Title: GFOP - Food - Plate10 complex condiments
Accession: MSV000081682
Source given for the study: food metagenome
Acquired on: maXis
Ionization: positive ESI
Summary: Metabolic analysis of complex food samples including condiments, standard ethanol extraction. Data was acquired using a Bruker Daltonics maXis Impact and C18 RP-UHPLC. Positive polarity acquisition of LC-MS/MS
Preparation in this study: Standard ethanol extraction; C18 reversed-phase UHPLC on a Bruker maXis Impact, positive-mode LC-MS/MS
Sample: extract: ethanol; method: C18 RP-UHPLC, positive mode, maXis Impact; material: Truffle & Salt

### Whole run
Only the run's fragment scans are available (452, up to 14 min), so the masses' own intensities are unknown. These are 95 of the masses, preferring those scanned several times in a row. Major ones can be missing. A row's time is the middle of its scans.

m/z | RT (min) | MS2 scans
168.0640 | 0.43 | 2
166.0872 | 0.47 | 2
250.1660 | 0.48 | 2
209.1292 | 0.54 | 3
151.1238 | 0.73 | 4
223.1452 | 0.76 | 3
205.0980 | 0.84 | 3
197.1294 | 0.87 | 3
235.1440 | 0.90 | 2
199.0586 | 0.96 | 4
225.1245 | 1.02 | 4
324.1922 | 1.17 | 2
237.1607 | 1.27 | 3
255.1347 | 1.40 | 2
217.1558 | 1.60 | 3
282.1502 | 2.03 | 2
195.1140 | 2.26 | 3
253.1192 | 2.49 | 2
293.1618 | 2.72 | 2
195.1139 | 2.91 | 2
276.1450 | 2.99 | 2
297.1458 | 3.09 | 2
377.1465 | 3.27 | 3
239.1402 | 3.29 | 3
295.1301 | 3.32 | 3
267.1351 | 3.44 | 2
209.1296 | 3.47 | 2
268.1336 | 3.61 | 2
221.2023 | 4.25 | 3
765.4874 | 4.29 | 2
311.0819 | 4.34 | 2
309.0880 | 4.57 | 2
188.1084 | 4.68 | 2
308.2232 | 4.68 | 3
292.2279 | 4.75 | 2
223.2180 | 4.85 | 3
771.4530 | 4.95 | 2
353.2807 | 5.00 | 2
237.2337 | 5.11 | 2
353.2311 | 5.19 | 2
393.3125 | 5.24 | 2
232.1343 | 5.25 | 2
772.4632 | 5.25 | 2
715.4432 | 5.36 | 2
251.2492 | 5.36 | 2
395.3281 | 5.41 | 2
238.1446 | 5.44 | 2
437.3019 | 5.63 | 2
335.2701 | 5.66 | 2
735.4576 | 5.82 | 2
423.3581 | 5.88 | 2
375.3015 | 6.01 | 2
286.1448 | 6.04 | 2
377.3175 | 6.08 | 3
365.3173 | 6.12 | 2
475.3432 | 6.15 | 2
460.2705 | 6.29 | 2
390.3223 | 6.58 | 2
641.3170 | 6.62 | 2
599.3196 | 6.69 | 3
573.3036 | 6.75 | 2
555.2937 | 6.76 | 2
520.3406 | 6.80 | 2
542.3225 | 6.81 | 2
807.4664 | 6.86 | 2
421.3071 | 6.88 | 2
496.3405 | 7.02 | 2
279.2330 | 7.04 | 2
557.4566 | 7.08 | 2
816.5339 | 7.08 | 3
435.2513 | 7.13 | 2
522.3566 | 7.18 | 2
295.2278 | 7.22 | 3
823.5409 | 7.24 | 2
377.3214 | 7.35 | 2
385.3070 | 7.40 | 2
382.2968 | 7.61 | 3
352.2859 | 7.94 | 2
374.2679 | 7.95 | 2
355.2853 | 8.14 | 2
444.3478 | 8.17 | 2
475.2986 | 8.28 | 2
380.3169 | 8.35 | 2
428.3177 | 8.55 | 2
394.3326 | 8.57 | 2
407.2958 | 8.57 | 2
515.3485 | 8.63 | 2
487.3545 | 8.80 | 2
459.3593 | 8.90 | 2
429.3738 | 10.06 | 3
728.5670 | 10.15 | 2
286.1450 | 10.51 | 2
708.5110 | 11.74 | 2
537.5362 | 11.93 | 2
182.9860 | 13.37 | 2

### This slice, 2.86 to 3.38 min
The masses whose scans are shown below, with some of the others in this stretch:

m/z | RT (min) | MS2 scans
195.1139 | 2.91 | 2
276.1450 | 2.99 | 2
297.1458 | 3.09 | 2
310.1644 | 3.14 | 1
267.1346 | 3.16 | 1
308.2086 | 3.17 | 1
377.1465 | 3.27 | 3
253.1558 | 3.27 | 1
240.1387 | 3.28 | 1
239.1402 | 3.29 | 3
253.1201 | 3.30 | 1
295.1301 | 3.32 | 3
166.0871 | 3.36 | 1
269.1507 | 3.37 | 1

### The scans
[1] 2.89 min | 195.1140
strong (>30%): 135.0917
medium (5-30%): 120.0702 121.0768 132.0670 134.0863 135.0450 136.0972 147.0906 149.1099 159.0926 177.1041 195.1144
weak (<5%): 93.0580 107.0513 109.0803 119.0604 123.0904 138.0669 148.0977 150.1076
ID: Neutral losses: H2O to 177.1041, CH2O2 to 149.1099. Formula candidates: C10H15N2O2+ 0.80. The first would be C10H14N2O2 as [M+H]+. Under C10H15N2O2+: fragments: 177.1041 C10H13N2O+, 159.0926 C10H11N2+, 135.0917 C8H11N2+, 135.0450 C8H7O2+, 121.0768 C7H9N2+, 119.0604 C7H7N2+. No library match.

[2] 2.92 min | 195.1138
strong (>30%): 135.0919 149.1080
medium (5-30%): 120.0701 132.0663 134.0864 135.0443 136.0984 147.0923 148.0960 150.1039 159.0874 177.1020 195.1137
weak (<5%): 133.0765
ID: C10H15N2O2+; most likely C10H14N2O2 as [M+H]+. No structure assigned. Estimated probability 0.86.
Annotated peaks: 120.0701: C7H8N2+•; 133.0765: C8H9N2+ loss of C2H6O2; 135.0443: C8H7O2+ loss of C2H8N2; 135.0919: C8H11N2+ loss of C2H4O2; 147.0923: C9H11N2+ loss of CH4O2; 149.1080: C9H13N2+ loss of CH2O2; 195.1137: C10H15N2O2+ (precursor)

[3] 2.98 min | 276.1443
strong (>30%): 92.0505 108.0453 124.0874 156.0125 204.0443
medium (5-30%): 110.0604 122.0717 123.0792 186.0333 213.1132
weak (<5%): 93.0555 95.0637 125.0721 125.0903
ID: Low-mass fragments fit 124.0874 C6H10N3+, 122.0717 C6H8N3+, 92.0505 C6H6N+. No confident formula. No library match.

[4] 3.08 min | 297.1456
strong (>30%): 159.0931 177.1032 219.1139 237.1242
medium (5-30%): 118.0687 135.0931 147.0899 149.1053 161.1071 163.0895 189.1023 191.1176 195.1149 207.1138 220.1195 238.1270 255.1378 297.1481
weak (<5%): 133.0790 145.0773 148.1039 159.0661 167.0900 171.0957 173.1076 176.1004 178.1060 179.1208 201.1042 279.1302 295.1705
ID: C14H21N2O5+; most likely C14H20N2O5 as [M+H]+. No structure assigned. Estimated probability 0.95.
Annotated peaks: 135.0931: C8H11N2+; 145.0773: C9H9N2+; 159.0931: C10H11N2+; 173.1076: C11H13N2+; 177.1032: C10H13N2O+; 189.1023: C11H13N2O+; 195.1149: C10H15N2O2+; 207.1138: C11H15N2O2+ loss of C3H6O3; 219.1139: C12H15N2O2+ loss of C2H6O3; 237.1242: C12H17N2O3+ loss of C2H4O2; 297.1481: C14H21N2O5+ (precursor)

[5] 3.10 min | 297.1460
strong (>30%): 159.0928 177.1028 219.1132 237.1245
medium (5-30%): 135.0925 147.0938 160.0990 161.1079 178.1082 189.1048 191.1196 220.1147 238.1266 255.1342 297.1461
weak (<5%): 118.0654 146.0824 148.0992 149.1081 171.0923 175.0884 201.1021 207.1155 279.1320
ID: C14H21N2O5+; most likely C14H20N2O5 as [M+H]+. No structure assigned. Estimated probability 0.94.
Annotated peaks: 118.0654: C8H8N+; 135.0925: C8H11N2+; 149.1081: C9H13N2+; 159.0928: C10H11N2+; 161.1079: C10H13N2+; 177.1028: C10H13N2O+; 191.1196: C11H15N2O+; 207.1155: C11H15N2O2+ loss of C3H6O3; 219.1132: C12H15N2O2+ loss of C2H6O3; 237.1245: C12H17N2O3+ loss of C2H4O2; 255.1342: C12H19N2O4+ loss of C2H2O; 297.1461: C14H21N2O5+ (precursor)

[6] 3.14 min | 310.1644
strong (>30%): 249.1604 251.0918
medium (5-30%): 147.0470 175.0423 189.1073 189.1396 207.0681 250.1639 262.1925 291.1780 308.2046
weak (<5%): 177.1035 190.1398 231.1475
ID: Tentative composition C16H24NO5+. Some main peaks are unassigned, so the spectrum may be mixed.

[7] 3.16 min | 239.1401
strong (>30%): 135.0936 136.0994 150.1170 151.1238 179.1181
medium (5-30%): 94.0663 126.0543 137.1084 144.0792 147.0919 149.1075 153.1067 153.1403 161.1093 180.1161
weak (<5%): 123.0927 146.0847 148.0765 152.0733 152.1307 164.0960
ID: C12H19N2O3+; most likely C12H18N2O3 as [M+H]+. No structure assigned. Estimated probability 0.76.
Ranked candidates for C12H18N2O3 [M+H]+: COC(=O)C(O)C1(c2c(C)nn(C)c2C)CC1, p=13%; something else, p=87%
Annotated peaks: 94.0663: C6H8N+; 123.0927: C7H11N2+; 135.0936: C8H11N2+; 136.0994: C8H12N2+•; 137.1084: C8H13N2+; 147.0919: C9H11N2+ loss of C3H8O3; 148.0765: C9H10NO+ loss of C3H9NO2; 149.1075: C9H13N2+ loss of C3H6O3; 150.1170: C9H14N2+•; 151.1238: C9H15N2+ loss of C3H4O3; 153.1403: C9H17N2+ loss of C3H2O3; 161.1093: C10H13N2+ loss of C2H6O3; 179.1181: C10H15N2O+ loss of C2H4O2

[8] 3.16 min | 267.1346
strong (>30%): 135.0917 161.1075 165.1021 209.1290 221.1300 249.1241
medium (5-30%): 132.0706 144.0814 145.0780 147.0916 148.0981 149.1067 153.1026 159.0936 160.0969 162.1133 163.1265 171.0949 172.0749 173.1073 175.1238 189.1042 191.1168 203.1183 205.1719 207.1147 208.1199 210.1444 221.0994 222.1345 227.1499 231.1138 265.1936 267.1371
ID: C13H19N2O4+; most likely C13H18N2O4 as [M+H]+. No structure assigned. Estimated probability 0.92.
Annotated peaks: 135.0917: C8H11N2+; 144.0814: C10H10N+; 145.0780: C9H9N2+; 148.0981: C6H14NO3+; 153.1026: C8H13N2O+; 159.0936: C10H11N2+; 160.0969: C7H14NO3+; 161.1075: C10H13N2+; 175.1238: C11H15N2+ loss of C2H4O4; 189.1042: C11H13N2O+ loss of C2H6O3; 203.1183: C12H15N2O+ loss of CH2O2 + H2O; 207.1147: C11H15N2O2+ loss of C2H4O2; 209.1290: C11H17N2O2+ loss of C2H2O2; 221.1300: C12H17N2O2+ loss of CH2O2; 231.1138: C13H15N2O2+ loss of 2 H2O; 249.1241: C13H17N2O3+ loss of H2O; 267.1371: C13H19N2O4+ (precursor)

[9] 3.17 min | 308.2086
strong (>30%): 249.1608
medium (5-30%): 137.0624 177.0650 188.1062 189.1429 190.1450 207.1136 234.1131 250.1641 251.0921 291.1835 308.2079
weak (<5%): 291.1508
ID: No confident formula. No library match.

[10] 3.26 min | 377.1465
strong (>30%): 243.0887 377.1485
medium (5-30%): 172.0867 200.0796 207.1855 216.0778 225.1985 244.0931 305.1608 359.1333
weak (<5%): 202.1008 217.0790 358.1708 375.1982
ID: [M+H]+ of C17H20N4O6: Riboflavin, Cc1cc2nc3c(=O)[nH]c(=O)nc-3n(CC(O)C(O)C(O)CO)c2cc1C. Estimated probability 0.93. Likely class: Pteridines and derivatives.
Ranked candidates for C17H20N4O6 [M+H]+: Riboflavin, Cc1cc2nc3c(=O)[nH]c(=O)nc-3n(CC(O)C(O)C(O)CO)c2cc1C, p=93%; something else, p=7%
Annotated peaks: 216.0778: C11H10N3O2+; 305.1608: C15H21N4O3+ loss of C2O3; 377.1485: C17H21N4O6+ (precursor)

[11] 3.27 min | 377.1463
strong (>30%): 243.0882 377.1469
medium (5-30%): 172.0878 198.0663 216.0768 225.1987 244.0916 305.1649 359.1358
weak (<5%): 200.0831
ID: C17H20N4O6, [M+H]+: Riboflavin or an isomer (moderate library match). Cc1cc2nc3c(=O)[nH]c(=O)nc-3n(CC(O)C(O)C(O)CO)c2cc1C. (Organoheterocyclic compounds > Pteridines and derivatives).
Annotated peaks: 172.0878: C10H10N3+; 198.0663: C11H8N3O+; 200.0831: C11H10N3O+; 359.1358: C17H19N4O5+ loss of H2O; 377.1469: C17H21N4O6+ (precursor)

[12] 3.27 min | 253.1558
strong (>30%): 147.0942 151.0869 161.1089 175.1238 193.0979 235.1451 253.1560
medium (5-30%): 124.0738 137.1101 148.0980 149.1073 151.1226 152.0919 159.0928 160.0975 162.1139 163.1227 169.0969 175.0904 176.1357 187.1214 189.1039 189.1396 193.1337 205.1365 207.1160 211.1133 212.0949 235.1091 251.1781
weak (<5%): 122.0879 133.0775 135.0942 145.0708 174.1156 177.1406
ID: C13H21N2O3+; most likely C13H20N2O3 as [M+H]+. No structure assigned. Estimated probability 0.77.
Annotated peaks: 133.0775: C8H9N2+; 149.1073: C9H13N2+; 151.0869: C8H11N2O+; 159.0928: C10H11N2+; 160.0975: C7H14NO3+ loss of C6H7N; 161.1089: C10H13N2+ loss of C3H8O3; 175.1238: C11H15N2+ loss of C2H6O3; 189.1039: C11H13N2O+; 189.1396: C12H17N2+ loss of CH2O2 + H2O; 193.0979: C10H13N2O2+ loss of C3H8O; 193.1337: C11H17N2O+ loss of C2H4O2; 235.1451: C13H19N2O2+ loss of H2O; 253.1560: C13H21N2O3+ (precursor)

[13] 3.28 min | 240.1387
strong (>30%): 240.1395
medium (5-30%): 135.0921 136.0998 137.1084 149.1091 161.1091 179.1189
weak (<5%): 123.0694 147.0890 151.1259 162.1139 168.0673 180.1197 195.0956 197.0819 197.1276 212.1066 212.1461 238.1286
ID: No confident formula. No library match.

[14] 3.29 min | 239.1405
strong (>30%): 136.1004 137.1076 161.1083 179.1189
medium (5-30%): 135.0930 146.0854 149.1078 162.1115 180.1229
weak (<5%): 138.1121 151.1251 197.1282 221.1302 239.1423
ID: C12H19N2O3+; most likely C12H18N2O3 as [M+H]+. No structure assigned. Estimated probability 0.91.
Ranked candidates for C12H18N2O3 [M+H]+: CC(=O)OCC(O)Cc1nc(C)c(C)nc1C (in silico), p=13%; something else, p=87%
Annotated peaks: 135.0930: C8H11N2+; 136.1004: C8H12N2+•; 137.1076: C8H13N2+; 149.1078: C9H13N2+ loss of C3H6O3; 161.1083: C10H13N2+ loss of C2H6O3; 179.1189: C10H15N2O+ loss of C2H4O2; 239.1423: C12H19N2O3+ (precursor)

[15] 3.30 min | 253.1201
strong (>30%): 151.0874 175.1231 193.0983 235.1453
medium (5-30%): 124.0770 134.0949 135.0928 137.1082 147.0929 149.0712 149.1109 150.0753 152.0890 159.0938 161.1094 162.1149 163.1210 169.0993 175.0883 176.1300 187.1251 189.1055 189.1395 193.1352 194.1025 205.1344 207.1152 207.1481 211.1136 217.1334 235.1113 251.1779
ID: Tentative composition C12H17N2O4+. Estimated probability 0.52.
Annotated peaks: 124.0770: C7H10NO+; 135.0928: C8H11N2+; 137.1082: C8H13N2+; 147.0929: C9H11N2+; 149.0712: C8H9N2O+; 151.0874: C8H11N2O+; 159.0938: C10H11N2+ loss of C2H6O4; 161.1094: C10H13N2+ loss of C2H4O4; 169.0993: C8H13N2O2+ loss of C4H4O2; 175.0883: C10H11N2O+ loss of C2H6O3; 175.1231: C11H15N2+ loss of CH2O4; 193.0983: C10H13N2O2+ loss of C2H4O2; 207.1152: C11H15N2O2+ loss of CH2O2

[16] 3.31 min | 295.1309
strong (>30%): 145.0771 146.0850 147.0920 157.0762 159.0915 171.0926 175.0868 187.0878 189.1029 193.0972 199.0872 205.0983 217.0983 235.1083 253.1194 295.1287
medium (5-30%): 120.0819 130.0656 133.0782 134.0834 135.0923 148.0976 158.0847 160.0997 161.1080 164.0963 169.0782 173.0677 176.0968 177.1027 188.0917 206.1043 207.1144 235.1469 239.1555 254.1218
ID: C14H19N2O5+; most likely C14H18N2O5 as [M+H]+. No structure assigned. Estimated probability 0.96.
Annotated peaks: 120.0819: C8H10N+; 130.0656: C9H8N+; 135.0923: C8H11N2+; 145.0771: C9H9N2+; 146.0850: C9H10N2+•; 147.0920: C9H11N2+; 157.0762: C10H9N2+; 158.0847: C10H10N2+•; 160.0997: C10H12N2+•; 161.1080: C10H13N2+; 169.0782: C11H9N2+; 171.0926: C11H11N2+; 175.0868: C10H11N2O+; 177.1027: C10H13N2O+; 187.0878: C11H11N2O+; 189.1029: C11H13N2O+; 193.0972: C10H13N2O2+; 199.0872: C12H11N2O+; 205.0983: C11H13N2O2+ loss of C3H6O3; 207.1144: C11H15N2O2+ loss of C3H4O3; 217.0983: C12H13N2O2+ loss of C2H6O3; 235.1083: C12H15N2O3+ loss of C2H4O2; 253.1194: C12H17N2O4+ loss of C2H2O; 295.1287: C14H19N2O5+ (precursor)

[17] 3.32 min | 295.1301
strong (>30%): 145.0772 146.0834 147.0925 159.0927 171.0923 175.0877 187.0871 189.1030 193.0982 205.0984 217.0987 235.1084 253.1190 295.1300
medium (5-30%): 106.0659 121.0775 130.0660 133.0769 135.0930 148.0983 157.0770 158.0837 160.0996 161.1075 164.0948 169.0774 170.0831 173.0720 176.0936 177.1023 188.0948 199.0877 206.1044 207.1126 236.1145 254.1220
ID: C14H19N2O5+; most likely C14H18N2O5 as [M+H]+. No structure assigned. Estimated probability 0.96.
Annotated peaks: 106.0659: C7H8N+; 121.0775: C7H9N2+; 130.0660: C9H8N+; 133.0769: C8H9N2+; 135.0930: C8H11N2+; 145.0772: C9H9N2+; 147.0925: C9H11N2+; 157.0770: C10H9N2+; 159.0927: C10H11N2+; 160.0996: C10H12N2+•; 161.1075: C10H13N2+; 169.0774: C11H9N2+; 170.0831: C8H12NO3+; 171.0923: C11H11N2+; 173.0720: C10H9N2O+; 175.0877: C10H11N2O+; 177.1023: C10H13N2O+; 187.0871: C11H11N2O+; 188.0948: C11H12N2O+•; 189.1030: C11H13N2O+; 193.0982: C10H13N2O2+; 199.0877: C12H11N2O+; 205.0984: C11H13N2O2+ loss of C3H6O3; 217.0987: C12H13N2O2+ loss of C2H6O3; 235.1084: C12H15N2O3+ loss of C2H4O2; 253.1190: C12H17N2O4+ loss of C2H2O; 295.1300: C14H19N2O5+ (precursor)

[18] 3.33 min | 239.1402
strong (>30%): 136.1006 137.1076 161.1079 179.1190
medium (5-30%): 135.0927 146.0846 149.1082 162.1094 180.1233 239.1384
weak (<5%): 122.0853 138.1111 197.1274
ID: C12H19N2O3+; most likely C12H18N2O3 as [M+H]+. No structure assigned. Estimated probability 0.91. Likely class: Diazines.
Ranked candidates for C12H18N2O3 [M+H]+: CC(=O)OCC(O)Cc1nc(C)c(C)nc1C (in silico), p=13%; something else, p=87%
Annotated peaks: 135.0927: C8H11N2+; 136.1006: C8H12N2+•; 137.1076: C8H13N2+; 149.1082: C9H13N2+ loss of C3H6O3; 161.1079: C10H13N2+ loss of C2H6O3; 179.1190: C10H15N2O+ loss of C2H4O2; 239.1384: C12H19N2O3+ (precursor)

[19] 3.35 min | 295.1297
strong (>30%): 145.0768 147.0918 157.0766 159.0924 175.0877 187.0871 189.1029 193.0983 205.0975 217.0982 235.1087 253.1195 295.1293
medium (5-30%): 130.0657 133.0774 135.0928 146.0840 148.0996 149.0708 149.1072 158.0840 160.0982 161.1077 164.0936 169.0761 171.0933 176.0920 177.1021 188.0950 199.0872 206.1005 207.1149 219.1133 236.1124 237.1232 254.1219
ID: C14H19N2O5+; most likely C14H18N2O5 as [M+H]+. No structure assigned. Estimated probability 0.96.
Annotated peaks: 130.0657: C9H8N+; 133.0774: C8H9N2+; 135.0928: C8H11N2+; 145.0768: C9H9N2+; 146.0840: C9H10N2+•; 147.0918: C9H11N2+; 148.0996: C9H12N2+•; 157.0766: C10H9N2+; 158.0840: C10H10N2+•; 159.0924: C10H11N2+; 161.1077: C10H13N2+; 164.0936: C6H14NO4+; 169.0761: C11H9N2+; 171.0933: C11H11N2+; 175.0877: C10H11N2O+; 187.0871: C11H11N2O+; 188.0950: C11H12N2O+•; 189.1029: C11H13N2O+; 193.0983: C10H13N2O2+; 199.0872: C12H11N2O+; 205.0975: C11H13N2O2+ loss of C3H6O3; 207.1149: C11H15N2O2+ loss of C3H4O3; 217.0982: C12H13N2O2+ loss of C2H6O3; 219.1133: C12H15N2O2+ loss of C2H4O3; 235.1087: C12H15N2O3+ loss of C2H4O2; 253.1195: C12H17N2O4+ loss of C2H2O; 295.1293: C14H19N2O5+ (precursor)

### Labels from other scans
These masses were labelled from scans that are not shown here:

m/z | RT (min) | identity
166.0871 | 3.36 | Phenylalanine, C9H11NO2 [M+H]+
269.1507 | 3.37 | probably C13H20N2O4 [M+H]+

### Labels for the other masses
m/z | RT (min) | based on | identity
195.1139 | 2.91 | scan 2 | probably C10H14N2O2 [M+H]+
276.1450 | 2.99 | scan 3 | unlabelled
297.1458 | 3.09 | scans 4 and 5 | probably C14H20N2O5 [M+H]+
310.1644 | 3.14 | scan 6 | tentatively C16H24NO5+ (the spectrum may be mixed)
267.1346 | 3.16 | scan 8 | probably C13H18N2O4 [M+H]+
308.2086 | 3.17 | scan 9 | unlabelled
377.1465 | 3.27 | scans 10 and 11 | Riboflavin, C17H20N4O6 [M+H]+
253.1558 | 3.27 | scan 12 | probably C13H20N2O3 [M+H]+
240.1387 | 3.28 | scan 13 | unlabelled
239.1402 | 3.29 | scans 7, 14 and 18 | probably C12H18N2O3 [M+H]+
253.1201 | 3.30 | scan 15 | tentatively C12H17N2O4+
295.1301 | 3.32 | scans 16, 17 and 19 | probably C14H18N2O5 [M+H]+